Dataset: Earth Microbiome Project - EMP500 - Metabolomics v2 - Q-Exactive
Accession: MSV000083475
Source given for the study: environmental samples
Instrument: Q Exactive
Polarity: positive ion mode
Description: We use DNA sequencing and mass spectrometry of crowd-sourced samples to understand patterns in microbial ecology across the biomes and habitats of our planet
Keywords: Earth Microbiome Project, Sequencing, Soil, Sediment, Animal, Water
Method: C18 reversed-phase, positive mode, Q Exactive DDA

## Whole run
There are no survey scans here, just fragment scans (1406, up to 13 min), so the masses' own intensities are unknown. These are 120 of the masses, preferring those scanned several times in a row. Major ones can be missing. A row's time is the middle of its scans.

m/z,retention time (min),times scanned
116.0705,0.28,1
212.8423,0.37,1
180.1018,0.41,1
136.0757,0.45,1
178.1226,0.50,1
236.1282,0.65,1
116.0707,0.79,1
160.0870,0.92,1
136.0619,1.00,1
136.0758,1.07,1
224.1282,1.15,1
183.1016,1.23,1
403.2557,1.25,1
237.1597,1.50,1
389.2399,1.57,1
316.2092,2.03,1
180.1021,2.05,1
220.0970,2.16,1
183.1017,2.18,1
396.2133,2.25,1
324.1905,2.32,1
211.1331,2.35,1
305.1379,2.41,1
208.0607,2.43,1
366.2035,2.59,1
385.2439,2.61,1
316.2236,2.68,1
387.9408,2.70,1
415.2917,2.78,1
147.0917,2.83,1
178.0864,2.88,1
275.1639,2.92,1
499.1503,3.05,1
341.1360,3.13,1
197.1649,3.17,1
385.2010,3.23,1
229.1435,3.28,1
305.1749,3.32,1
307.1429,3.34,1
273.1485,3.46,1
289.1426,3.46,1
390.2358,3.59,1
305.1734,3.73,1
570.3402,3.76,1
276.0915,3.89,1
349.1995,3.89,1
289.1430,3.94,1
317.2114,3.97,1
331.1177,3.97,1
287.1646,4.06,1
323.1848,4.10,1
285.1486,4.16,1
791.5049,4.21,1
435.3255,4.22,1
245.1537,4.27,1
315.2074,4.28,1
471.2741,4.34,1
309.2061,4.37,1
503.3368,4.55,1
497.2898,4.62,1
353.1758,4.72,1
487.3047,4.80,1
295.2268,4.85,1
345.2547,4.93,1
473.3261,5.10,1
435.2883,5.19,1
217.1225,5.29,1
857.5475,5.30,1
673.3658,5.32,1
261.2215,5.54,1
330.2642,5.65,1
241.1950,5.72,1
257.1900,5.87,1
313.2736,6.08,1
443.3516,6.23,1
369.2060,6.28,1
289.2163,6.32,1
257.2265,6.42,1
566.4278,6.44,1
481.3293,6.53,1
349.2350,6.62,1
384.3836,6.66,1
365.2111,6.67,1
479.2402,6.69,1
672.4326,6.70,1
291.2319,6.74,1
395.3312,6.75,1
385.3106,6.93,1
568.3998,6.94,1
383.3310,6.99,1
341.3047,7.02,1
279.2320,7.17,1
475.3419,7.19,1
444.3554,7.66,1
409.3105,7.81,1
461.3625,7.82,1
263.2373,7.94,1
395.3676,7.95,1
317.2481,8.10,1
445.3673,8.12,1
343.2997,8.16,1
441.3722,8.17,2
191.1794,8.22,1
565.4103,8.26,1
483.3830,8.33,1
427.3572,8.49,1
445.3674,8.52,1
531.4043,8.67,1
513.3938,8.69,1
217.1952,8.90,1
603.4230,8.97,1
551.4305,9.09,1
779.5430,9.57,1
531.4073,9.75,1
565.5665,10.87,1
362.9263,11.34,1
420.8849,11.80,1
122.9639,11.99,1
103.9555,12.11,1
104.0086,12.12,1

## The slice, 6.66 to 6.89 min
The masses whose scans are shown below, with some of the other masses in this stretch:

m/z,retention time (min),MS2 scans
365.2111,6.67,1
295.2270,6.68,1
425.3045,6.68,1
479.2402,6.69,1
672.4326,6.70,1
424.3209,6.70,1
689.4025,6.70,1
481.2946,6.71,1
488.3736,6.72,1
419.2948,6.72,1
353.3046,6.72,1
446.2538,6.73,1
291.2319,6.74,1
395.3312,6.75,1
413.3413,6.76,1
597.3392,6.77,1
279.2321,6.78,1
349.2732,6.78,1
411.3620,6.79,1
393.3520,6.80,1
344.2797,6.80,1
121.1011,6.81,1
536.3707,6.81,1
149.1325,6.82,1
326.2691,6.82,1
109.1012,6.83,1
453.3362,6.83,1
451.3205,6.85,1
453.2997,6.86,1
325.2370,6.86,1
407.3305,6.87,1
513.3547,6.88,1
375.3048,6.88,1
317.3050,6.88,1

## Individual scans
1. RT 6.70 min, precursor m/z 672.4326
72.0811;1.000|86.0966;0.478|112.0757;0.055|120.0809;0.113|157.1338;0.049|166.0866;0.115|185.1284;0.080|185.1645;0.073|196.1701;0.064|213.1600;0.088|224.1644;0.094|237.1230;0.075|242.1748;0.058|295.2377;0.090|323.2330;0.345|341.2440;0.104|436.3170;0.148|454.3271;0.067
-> Ion C36H58N5O7+, likely [M+H]+ of C36H57N5O7; structure open.
Fragment ions: m/z 72.0811 C4H10N+; m/z 86.0966 C5H12N+; m/z 112.0757 C6H10NO+; m/z 120.0809 C8H10N+; m/z 157.1338 C8H17N2O+; m/z 166.0866 C9H12NO2+; m/z 185.1284 C9H17N2O2+; m/z 185.1645 C10H21N2O+; m/z 196.1701 C12H22NO+; m/z 213.1600 C11H21N2O2+; m/z 224.1644 C13H22NO2+; m/z 237.1230 C12H17N2O3+; m/z 242.1748 C13H24NO3+; m/z 295.2377 C17H31N2O2+; m/z 323.2330 C18H31N2O3+; m/z 341.2440 C18H33N2O4+; m/z 436.3170 C24H42N3O4+; m/z 454.3271 C24H44N3O5+

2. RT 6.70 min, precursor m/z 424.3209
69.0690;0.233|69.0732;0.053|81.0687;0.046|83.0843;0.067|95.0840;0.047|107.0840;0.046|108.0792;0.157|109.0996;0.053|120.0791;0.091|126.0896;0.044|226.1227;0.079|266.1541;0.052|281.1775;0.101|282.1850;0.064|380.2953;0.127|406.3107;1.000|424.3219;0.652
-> Tentative composition C28H42NO2+. Another ion of the same compound would help confirm this.
Fragment ions: m/z 69.0690 C5H9+; m/z 226.1227 C15H16NO+; m/z 266.1541 C18H20NO+; m/z 281.1775 C19H23NO+•; m/z 282.1850 C19H24NO+; m/z 380.2953 C26H38NO+ (loss of C2H4O); m/z 406.3107 C28H40NO+ (loss of H2O); m/z 424.3219 precursor

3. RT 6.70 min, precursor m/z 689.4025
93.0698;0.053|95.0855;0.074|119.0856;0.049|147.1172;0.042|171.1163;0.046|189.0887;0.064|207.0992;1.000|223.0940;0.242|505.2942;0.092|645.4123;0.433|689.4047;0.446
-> Tentative composition C40H58NaO8+.
Fragment ions: m/z 93.0698 C7H9+; m/z 95.0855 C7H11+; m/z 119.0856 C9H11+; m/z 171.1163 C13H15+; m/z 189.0887 C10H14NaO2+; m/z 207.0992 C10H16NaO3+; m/z 223.0940 C10H16NaO4+; m/z 645.4123 C39H58NaO6+ (loss of CO2); m/z 689.4047 precursor

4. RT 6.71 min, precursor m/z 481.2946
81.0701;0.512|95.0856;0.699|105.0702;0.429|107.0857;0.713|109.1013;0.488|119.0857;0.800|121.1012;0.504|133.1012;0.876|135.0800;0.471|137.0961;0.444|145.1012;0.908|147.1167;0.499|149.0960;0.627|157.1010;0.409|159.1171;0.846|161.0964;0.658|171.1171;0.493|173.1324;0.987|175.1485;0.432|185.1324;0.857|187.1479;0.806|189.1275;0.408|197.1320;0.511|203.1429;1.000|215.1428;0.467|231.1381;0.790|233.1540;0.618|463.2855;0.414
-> Composition C30H41O5+; not identified further.
Fragment ions: m/z 81.0701 C6H9+; m/z 95.0856 C7H11+; m/z 105.0702 C8H9+; m/z 107.0857 C8H11+; m/z 109.1013 C8H13+; m/z 119.0857 C9H11+; m/z 135.0800 C9H11O+; m/z 137.0961 C9H13O+; m/z 149.0960 C10H13O+; m/z 157.1010 C12H13+; m/z 161.0964 C11H13O+; m/z 171.1171 C13H15+; m/z 175.1485 C13H19+; m/z 185.1324 C14H17+; m/z 187.1479 C14H19+; m/z 189.1275 C13H17O+; m/z 197.1320 C15H17+; m/z 203.1429 C14H19O+; m/z 215.1428 C15H19O+; m/z 231.1381 C15H19O2+; m/z 233.1540 C15H21O2+; m/z 463.2855 C30H39O4+ (loss of H2O)

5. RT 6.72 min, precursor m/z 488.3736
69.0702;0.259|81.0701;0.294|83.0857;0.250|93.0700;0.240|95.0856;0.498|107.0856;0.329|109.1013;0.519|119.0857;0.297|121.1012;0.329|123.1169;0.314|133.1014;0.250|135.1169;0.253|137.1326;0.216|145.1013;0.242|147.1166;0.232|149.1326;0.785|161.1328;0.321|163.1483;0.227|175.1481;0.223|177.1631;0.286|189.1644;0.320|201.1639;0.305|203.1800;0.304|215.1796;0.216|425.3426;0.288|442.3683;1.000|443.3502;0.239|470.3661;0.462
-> Composition C30H50NO4+; not identified further.
Fragment ions: m/z 69.0702 C5H9+; m/z 81.0701 C6H9+; m/z 83.0857 C6H11+; m/z 93.0700 C7H9+; m/z 95.0856 C7H11+; m/z 107.0856 C8H11+; m/z 109.1013 C8H13+; m/z 119.0857 C9H11+; m/z 137.1326 C10H17+; m/z 149.1326 C11H17+; m/z 163.1483 C12H19+; m/z 175.1481 C13H19+; m/z 177.1631 C13H21+; m/z 189.1644 C14H21+; m/z 201.1639 C15H21+; m/z 203.1800 C15H23+; m/z 215.1796 C16H23+; m/z 425.3426 C29H45O2+ (loss of CH5NO2); m/z 442.3683 C29H48NO2+ (loss of CH2O2)

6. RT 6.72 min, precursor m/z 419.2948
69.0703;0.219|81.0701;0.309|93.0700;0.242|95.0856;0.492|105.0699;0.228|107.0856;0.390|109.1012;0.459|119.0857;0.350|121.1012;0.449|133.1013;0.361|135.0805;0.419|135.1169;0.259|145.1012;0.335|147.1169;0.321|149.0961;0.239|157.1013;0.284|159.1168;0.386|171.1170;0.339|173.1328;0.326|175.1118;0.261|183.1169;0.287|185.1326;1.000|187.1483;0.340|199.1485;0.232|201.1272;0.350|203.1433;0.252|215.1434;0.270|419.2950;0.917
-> Precursor ion composition C29H39O2+; no structure assigned.
Fragment ions: m/z 69.0703 C5H9+; m/z 81.0701 C6H9+; m/z 93.0700 C7H9+; m/z 95.0856 C7H11+; m/z 105.0699 C8H9+; m/z 107.0856 C8H11+; m/z 109.1012 C8H13+; m/z 119.0857 C9H11+; m/z 135.0805 C9H11O+; m/z 149.0961 C10H13O+; m/z 157.1013 C12H13+; m/z 171.1170 C13H15+; m/z 175.1118 C12H15O+; m/z 183.1169 C14H15+; m/z 185.1326 C14H17+; m/z 187.1483 C14H19+; m/z 199.1485 C15H19+; m/z 201.1272 C14H17O+; m/z 203.1433 C14H19O+; m/z 215.1434 C15H19O+; m/z 419.2950 precursor

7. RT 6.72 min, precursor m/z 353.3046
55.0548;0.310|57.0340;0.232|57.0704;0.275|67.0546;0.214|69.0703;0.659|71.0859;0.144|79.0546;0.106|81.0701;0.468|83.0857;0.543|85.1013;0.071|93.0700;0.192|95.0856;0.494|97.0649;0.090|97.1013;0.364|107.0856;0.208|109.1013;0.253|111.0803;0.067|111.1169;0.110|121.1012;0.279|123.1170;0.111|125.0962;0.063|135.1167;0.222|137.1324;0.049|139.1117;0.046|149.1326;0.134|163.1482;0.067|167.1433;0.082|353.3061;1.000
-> Composition C22H41O3+; not identified further.
Fragment ions: m/z 55.0548 C4H7+; m/z 57.0340 C3H5O+; m/z 57.0704 C4H9+; m/z 67.0546 C5H7+; m/z 69.0703 C5H9+; m/z 71.0859 C5H11+; m/z 79.0546 C6H7+; m/z 81.0701 C6H9+; m/z 83.0857 C6H11+; m/z 85.1013 C6H13+; m/z 93.0700 C7H9+; m/z 95.0856 C7H11+; m/z 97.0649 C6H9O+; m/z 97.1013 C7H13+; m/z 107.0856 C8H11+; m/z 109.1013 C8H13+; m/z 111.0803 C7H11O+; m/z 111.1169 C8H15+; m/z 125.0962 C8H13O+; m/z 137.1324 C10H17+; m/z 139.1117 C9H15O+; m/z 149.1326 C11H17+; m/z 163.1482 C12H19+; m/z 167.1433 C11H19O+; m/z 353.3061 precursor

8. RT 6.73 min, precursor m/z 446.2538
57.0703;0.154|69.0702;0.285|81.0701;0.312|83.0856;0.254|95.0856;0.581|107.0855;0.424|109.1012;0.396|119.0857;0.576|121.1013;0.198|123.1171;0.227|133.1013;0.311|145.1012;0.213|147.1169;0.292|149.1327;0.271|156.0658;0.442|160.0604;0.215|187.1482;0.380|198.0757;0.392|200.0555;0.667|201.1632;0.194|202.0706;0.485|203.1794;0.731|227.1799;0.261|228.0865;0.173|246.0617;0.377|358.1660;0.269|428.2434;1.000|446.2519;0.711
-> [M+H]+ of C25H35NO6; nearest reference CC=C(C)C1C=CC2CC(C)CC(C)C2C1C(O)=C1C(=O)NC(CC(C)(O)C(=O)O)C1=O, or a close isomer.
Fragment ions: m/z 95.0856 C7H11+; m/z 107.0855 C8H11+; m/z 109.1012 C8H13+; m/z 119.0857 C9H11+; m/z 149.1327 C11H17+; m/z 156.0658 C7H10NO3+; m/z 160.0604 C6H10NO4+; m/z 187.1482 C14H19+; m/z 198.0757 C9H12NO4+; m/z 200.0555 C8H10NO5+; m/z 201.1632 C15H21+; m/z 202.0706 C8H12NO5+; m/z 203.1794 C15H23+; m/z 227.1799 C17H23+; m/z 228.0865 C10H14NO5+; m/z 358.1660 C20H24NO5+ (loss of C5H12O); m/z 428.2434 C25H34NO5+ (loss of H2O); m/z 446.2519 precursor

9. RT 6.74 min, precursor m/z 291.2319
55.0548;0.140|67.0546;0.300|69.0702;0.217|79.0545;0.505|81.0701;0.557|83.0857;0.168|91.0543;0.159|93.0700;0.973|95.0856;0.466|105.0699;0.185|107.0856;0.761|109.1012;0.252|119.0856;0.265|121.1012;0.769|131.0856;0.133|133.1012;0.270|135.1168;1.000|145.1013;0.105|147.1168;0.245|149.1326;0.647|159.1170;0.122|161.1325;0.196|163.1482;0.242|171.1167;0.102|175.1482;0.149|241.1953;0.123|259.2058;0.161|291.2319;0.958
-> Composition C19H31O2+; not identified further. Likely class: Fatty Acyls.
Fragment ions: m/z 55.0548 C4H7+; m/z 67.0546 C5H7+; m/z 69.0702 C5H9+; m/z 79.0545 C6H7+; m/z 81.0701 C6H9+; m/z 83.0857 C6H11+; m/z 91.0543 C7H7+; m/z 93.0700 C7H9+; m/z 95.0856 C7H11+; m/z 105.0699 C8H9+; m/z 107.0856 C8H11+; m/z 109.1012 C8H13+; m/z 119.0856 C9H11+; m/z 131.0856 C10H11+; m/z 149.1326 C11H17+; m/z 163.1482 C12H19+; m/z 175.1482 C13H19+; m/z 241.1953 C18H25+; m/z 259.2058 C18H27O+ (loss of CH4O); m/z 291.2319 precursor

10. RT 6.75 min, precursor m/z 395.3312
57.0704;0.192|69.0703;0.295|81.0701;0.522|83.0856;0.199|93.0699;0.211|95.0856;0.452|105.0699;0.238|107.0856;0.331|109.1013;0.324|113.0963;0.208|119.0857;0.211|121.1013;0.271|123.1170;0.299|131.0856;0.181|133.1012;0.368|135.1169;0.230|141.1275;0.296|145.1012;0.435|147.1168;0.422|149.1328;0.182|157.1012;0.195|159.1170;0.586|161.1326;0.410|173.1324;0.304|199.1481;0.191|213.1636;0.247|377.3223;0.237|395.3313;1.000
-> Composition C28H43O+; not identified further. This scan alone may not settle the call.
Fragment ions: m/z 57.0704 C4H9+; m/z 69.0703 C5H9+; m/z 81.0701 C6H9+; m/z 83.0856 C6H11+; m/z 93.0699 C7H9+; m/z 95.0856 C7H11+; m/z 105.0699 C8H9+; m/z 107.0856 C8H11+; m/z 109.1013 C8H13+; m/z 113.0963 C7H13O+; m/z 119.0857 C9H11+; m/z 131.0856 C10H11+; m/z 141.1275 C9H17O+; m/z 149.1328 C11H17+; m/z 157.1012 C12H13+; m/z 199.1481 C15H19+; m/z 213.1636 C16H21+; m/z 395.3313 precursor

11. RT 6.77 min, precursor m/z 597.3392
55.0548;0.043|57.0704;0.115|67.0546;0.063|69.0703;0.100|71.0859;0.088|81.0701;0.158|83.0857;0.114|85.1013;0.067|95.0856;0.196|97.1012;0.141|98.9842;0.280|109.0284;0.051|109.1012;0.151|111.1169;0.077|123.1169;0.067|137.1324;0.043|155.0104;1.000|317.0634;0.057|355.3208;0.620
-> Tentatively the lipid LPI 19:0 (C28H55O12P, [M+H-H2O]+).
Fragment ions: m/z 55.0548 C4H7+; m/z 57.0704 C4H9+; m/z 67.0546 C5H7+; m/z 69.0703 C5H9+; m/z 71.0859 C5H11+; m/z 81.0701 C6H9+; m/z 83.0857 C6H11+; m/z 85.1013 C6H13+; m/z 95.0856 C7H11+; m/z 97.1012 C7H13+; m/z 98.9842 H4O4P+; m/z 109.0284 C6H5O2+; m/z 109.1012 C8H13+; m/z 111.1169 C8H15+; m/z 137.1324 C10H17+; m/z 155.0104 C3H8O5P+; m/z 317.0634 C9H18O10P+; m/z 355.3208 C22H43O3+

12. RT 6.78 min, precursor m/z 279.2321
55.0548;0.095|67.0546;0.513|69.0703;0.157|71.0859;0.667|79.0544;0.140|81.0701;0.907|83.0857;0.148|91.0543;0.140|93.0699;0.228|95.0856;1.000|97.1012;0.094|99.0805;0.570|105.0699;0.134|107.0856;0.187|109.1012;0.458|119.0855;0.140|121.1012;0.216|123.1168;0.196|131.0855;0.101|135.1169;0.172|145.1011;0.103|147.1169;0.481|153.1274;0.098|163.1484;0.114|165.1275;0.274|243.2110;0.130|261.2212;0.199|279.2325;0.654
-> Composition C18H31O2+; not identified further.
Fragment ions: m/z 55.0548 C4H7+; m/z 67.0546 C5H7+; m/z 69.0703 C5H9+; m/z 71.0859 C5H11+; m/z 79.0544 C6H7+; m/z 81.0701 C6H9+; m/z 83.0857 C6H11+; m/z 91.0543 C7H7+; m/z 93.0699 C7H9+; m/z 95.0856 C7H11+; m/z 97.1012 C7H13+; m/z 99.0805 C6H11O+; m/z 105.0699 C8H9+; m/z 107.0856 C8H11+; m/z 109.1012 C8H13+; m/z 119.0855 C9H11+; m/z 131.0855 C10H11+; m/z 153.1274 C10H17O+; m/z 163.1484 C12H19+; m/z 165.1275 C11H17O+; m/z 243.2110 C18H27+ (loss of 2 H2O); m/z 261.2212 C18H29O+ (loss of H2O); m/z 279.2325 precursor

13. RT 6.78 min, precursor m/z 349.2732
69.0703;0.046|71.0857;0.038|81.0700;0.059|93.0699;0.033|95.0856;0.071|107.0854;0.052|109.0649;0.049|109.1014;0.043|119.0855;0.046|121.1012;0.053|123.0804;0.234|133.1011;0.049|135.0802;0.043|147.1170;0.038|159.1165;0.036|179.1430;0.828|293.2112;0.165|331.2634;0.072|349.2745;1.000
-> Composition C22H37O3+; not identified further.
Fragment ions: m/z 69.0703 C5H9+; m/z 71.0857 C5H11+; m/z 81.0700 C6H9+; m/z 93.0699 C7H9+; m/z 95.0856 C7H11+; m/z 107.0854 C8H11+; m/z 109.0649 C7H9O+; m/z 109.1014 C8H13+; m/z 119.0855 C9H11+; m/z 123.0804 C8H11O+; m/z 135.0802 C9H11O+; m/z 179.1430 C12H19O+; m/z 293.2112 C18H29O3+ (loss of C4H8); m/z 331.2634 C22H35O2+ (loss of H2O); m/z 349.2745 precursor

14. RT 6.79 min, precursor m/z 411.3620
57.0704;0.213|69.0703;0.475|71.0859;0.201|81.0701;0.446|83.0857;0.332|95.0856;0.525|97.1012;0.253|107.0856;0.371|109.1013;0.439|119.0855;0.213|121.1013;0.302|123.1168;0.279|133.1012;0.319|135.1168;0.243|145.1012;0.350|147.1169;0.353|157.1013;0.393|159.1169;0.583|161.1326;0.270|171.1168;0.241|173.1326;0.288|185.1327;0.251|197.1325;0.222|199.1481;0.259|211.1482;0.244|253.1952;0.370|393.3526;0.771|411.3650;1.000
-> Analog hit: 7alpha-Hydroxycholesterol | CC(C)CCCC(C)C1CCC2C3C(O)C=C4CC(O)CCC4(C)C3CCC12C | [M+H-H2O]+ | delta +26.0157 | +C2H2. That gives C29H47O+. Reads as C2H2 more (two carbons and a double bond). The link is tentative.
Fragment ions: m/z 57.0704 C4H9+; m/z 69.0703 C5H9+; m/z 71.0859 C5H11+; m/z 81.0701 C6H9+; m/z 83.0857 C6H11+; m/z 95.0856 C7H11+; m/z 97.1012 C7H13+; m/z 107.0856 C8H11+; m/z 109.1013 C8H13+; m/z 119.0855 C9H11+; m/z 157.1013 C12H13+; m/z 171.1168 C13H15+; m/z 185.1327 C14H17+; m/z 197.1325 C15H17+; m/z 199.1481 C15H19+; m/z 211.1482 C16H19+; m/z 253.1952 C19H25+; m/z 393.3526 C29H45+ (loss of H2O); m/z 411.3650 precursor

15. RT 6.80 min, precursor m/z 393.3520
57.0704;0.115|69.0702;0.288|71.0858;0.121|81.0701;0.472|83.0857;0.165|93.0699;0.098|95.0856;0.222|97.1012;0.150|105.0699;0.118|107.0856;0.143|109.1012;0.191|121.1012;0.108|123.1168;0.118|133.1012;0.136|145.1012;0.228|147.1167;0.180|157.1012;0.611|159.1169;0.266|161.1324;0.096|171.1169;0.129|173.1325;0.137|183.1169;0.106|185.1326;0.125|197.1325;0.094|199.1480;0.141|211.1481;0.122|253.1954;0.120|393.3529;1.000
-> Tentative composition C29H45+. This scan alone may not settle the call.
Fragment ions: m/z 57.0704 C4H9+; m/z 69.0702 C5H9+; m/z 71.0858 C5H11+; m/z 81.0701 C6H9+; m/z 83.0857 C6H11+; m/z 93.0699 C7H9+; m/z 95.0856 C7H11+; m/z 97.1012 C7H13+; m/z 105.0699 C8H9+; m/z 107.0856 C8H11+; m/z 109.1012 C8H13+; m/z 157.1012 C12H13+; m/z 171.1169 C13H15+; m/z 183.1169 C14H15+; m/z 185.1326 C14H17+; m/z 197.1325 C15H17+; m/z 199.1480 C15H19+; m/z 211.1481 C16H19+; m/z 253.1954 C19H25+; m/z 393.3529 precursor

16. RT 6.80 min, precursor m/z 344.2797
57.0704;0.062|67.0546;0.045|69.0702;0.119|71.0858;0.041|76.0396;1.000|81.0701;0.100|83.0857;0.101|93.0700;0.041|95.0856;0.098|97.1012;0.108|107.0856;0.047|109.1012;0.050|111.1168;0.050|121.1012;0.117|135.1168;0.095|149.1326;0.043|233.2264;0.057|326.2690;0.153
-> Composition C19H38NO4+; not identified further.
Fragment ions: m/z 57.0704 C4H9+; m/z 67.0546 C5H7+; m/z 69.0702 C5H9+; m/z 71.0858 C5H11+; m/z 76.0396 C2H6NO2+; m/z 81.0701 C6H9+; m/z 83.0857 C6H11+; m/z 93.0700 C7H9+; m/z 95.0856 C7H11+; m/z 97.1012 C7H13+; m/z 107.0856 C8H11+; m/z 109.1012 C8H13+; m/z 111.1168 C8H15+; m/z 149.1326 C11H17+; m/z 233.2264 C17H29+; m/z 326.2690 C19H36NO3+ (loss of H2O)

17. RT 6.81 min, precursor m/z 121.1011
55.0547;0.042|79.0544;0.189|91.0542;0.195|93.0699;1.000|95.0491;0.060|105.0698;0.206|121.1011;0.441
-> Composition C9H13+; not identified further.
Fragment ions: m/z 55.0547 C4H7+ (loss of C5H6); m/z 79.0544 C6H7+ (loss of C3H6); m/z 91.0542 C7H7+ (loss of C2H6); m/z 93.0699 C7H9+ (loss of C2H4); m/z 105.0698 C8H9+ (loss of CH4)

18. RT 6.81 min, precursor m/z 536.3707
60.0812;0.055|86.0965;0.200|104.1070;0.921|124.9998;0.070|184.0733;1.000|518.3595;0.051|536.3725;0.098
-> Level 3: LPC 19:1 | C27H54NO7P | [M+H]+.
Fragment ions: m/z 60.0812 C3H10N+; m/z 86.0965 C5H12N+; m/z 104.1070 C5H14NO+; m/z 124.9998 C2H6O4P+; m/z 184.0733 C5H15NO4P+; m/z 518.3595 C27H53NO6P+ (loss of H2O); m/z 536.3725 precursor

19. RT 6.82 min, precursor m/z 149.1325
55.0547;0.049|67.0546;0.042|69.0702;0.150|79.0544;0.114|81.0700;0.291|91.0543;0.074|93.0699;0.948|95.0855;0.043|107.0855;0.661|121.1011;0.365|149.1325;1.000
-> Composition C11H17+; not identified further.
Fragment ions: m/z 55.0547 C4H7+ (loss of C7H10); m/z 67.0546 C5H7+ (loss of C6H10); m/z 69.0702 C5H9+ (loss of C6H8); m/z 79.0544 C6H7+ (loss of C5H10); m/z 81.0700 C6H9+ (loss of C5H8); m/z 91.0543 C7H7+ (loss of C4H10); m/z 93.0699 C7H9+ (loss of C4H8); m/z 95.0855 C7H11+ (loss of C4H6); m/z 107.0855 C8H11+ (loss of C3H6); m/z 149.1325 precursor

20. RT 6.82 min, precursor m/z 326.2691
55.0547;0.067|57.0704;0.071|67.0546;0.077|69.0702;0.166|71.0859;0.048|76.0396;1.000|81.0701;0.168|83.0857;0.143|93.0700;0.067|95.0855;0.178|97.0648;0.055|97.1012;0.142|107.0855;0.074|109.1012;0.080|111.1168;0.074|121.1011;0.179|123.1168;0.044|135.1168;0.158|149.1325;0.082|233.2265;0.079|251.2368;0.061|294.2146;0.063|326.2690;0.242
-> Composition C19H36NO3+; not identified further. Likely class: Carboxylic acids and derivatives.
Fragment ions: m/z 55.0547 C4H7+; m/z 57.0704 C4H9+; m/z 67.0546 C5H7+; m/z 69.0702 C5H9+; m/z 71.0859 C5H11+; m/z 76.0396 C2H6NO2+; m/z 81.0701 C6H9+; m/z 83.0857 C6H11+; m/z 93.0700 C7H9+; m/z 95.0855 C7H11+; m/z 97.0648 C6H9O+; m/z 97.1012 C7H13+; m/z 107.0855 C8H11+; m/z 109.1012 C8H13+; m/z 111.1168 C8H15+; m/z 149.1325 C11H17+; m/z 233.2265 C17H29+ (loss of C2H7NO3); m/z 251.2368 C17H31O+ (loss of C2H5NO2); m/z 326.2690 precursor

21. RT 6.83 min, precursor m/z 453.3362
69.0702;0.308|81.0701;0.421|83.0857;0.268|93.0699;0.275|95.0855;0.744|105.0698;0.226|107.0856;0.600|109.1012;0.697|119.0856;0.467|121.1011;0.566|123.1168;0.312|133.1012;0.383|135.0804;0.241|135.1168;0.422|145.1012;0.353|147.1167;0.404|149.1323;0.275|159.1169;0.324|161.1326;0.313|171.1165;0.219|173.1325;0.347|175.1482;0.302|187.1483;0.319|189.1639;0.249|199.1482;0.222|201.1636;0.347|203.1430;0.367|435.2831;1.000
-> Composition C30H45O3+; not identified further.
Fragment ions: m/z 69.0702 C5H9+; m/z 81.0701 C6H9+; m/z 83.0857 C6H11+; m/z 93.0699 C7H9+; m/z 95.0855 C7H11+; m/z 105.0698 C8H9+; m/z 107.0856 C8H11+; m/z 109.1012 C8H13+; m/z 119.0856 C9H11+; m/z 135.0804 C9H11O+; m/z 149.1323 C11H17+; m/z 171.1165 C13H15+; m/z 175.1482 C13H19+; m/z 187.1483 C14H19+; m/z 189.1639 C14H21+; m/z 199.1482 C15H19+; m/z 201.1636 C15H21+; m/z 203.1430 C14H19O+

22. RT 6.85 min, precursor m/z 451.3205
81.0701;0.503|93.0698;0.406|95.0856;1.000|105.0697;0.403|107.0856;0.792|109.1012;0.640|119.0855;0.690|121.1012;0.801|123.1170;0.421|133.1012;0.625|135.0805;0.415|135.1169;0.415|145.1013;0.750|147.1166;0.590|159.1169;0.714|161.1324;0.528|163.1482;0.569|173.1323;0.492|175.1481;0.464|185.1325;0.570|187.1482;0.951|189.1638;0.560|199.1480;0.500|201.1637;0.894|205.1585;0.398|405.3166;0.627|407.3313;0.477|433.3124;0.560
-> Level 3: related to the [M+H]+ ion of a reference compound, CC(=CCCC(C)C1CCC2(C)C3=CCC4C(C)(C)C(=O)CCC4(C)C3CCC12C)C(=O)O, with -H4 (-4.0313 Da). Formula C30H42O3, [M+H]+. Most simply four fewer hydrogens (two more double bonds or rings), position undetermined. The link is tentative.
Fragment ions: m/z 81.0701 C6H9+; m/z 93.0698 C7H9+; m/z 95.0856 C7H11+; m/z 105.0697 C8H9+; m/z 107.0856 C8H11+; m/z 109.1012 C8H13+; m/z 119.0855 C9H11+; m/z 163.1482 C12H19+; m/z 175.1481 C13H19+; m/z 185.1325 C14H17+; m/z 187.1482 C14H19+; m/z 189.1638 C14H21+; m/z 199.1480 C15H19+; m/z 201.1637 C15H21+; m/z 205.1585 C14H21O+

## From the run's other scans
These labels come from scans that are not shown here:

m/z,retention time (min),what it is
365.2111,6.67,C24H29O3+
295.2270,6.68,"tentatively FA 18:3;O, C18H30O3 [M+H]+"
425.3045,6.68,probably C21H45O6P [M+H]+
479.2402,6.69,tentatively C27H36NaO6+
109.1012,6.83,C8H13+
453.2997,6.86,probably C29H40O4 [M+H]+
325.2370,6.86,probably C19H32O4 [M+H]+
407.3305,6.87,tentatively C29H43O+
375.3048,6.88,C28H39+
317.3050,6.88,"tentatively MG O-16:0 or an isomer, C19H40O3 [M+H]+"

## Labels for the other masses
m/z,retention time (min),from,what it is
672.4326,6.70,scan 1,probably C36H57N5O7 [M+H]+
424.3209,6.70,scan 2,tentatively C28H42NO2+
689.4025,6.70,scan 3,tentatively C40H58NaO8+
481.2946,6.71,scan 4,C30H41O5+
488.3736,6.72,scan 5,C30H50NO4+
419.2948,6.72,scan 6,C29H39O2+
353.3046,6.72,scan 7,C22H41O3+
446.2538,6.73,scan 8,"tentatively CC=C(C)C1C=CC2CC(C)CC(C)C2C1C(O)=C1C(=O)NC(CC(C)(O)C(=O)O)C1=O or an isomer, C25H35NO6 [M+H]+"
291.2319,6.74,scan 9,C19H31O2+
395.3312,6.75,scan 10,probably C28H43O+
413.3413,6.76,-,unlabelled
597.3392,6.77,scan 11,"tentatively LPI 19:0, C28H55O12P [M+H-H2O]+"
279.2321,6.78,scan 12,C18H31O2+
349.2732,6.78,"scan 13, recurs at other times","C22H37O3+ (perhaps background, or a peak's tail)"
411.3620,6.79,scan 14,C29H47O+
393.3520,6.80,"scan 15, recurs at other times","tentatively C29H45+ (perhaps background, or a peak's tail)"
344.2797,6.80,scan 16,C19H38NO4+
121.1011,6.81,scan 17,C9H13+
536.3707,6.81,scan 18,"LPC 19:1, C27H54NO7P [M+H]+"
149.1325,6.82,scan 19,C11H17+
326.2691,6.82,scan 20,C19H36NO3+
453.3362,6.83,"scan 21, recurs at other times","C30H45O3+ (perhaps background, or a peak's tail)"
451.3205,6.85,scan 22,probably C30H42O3 [M+H]+
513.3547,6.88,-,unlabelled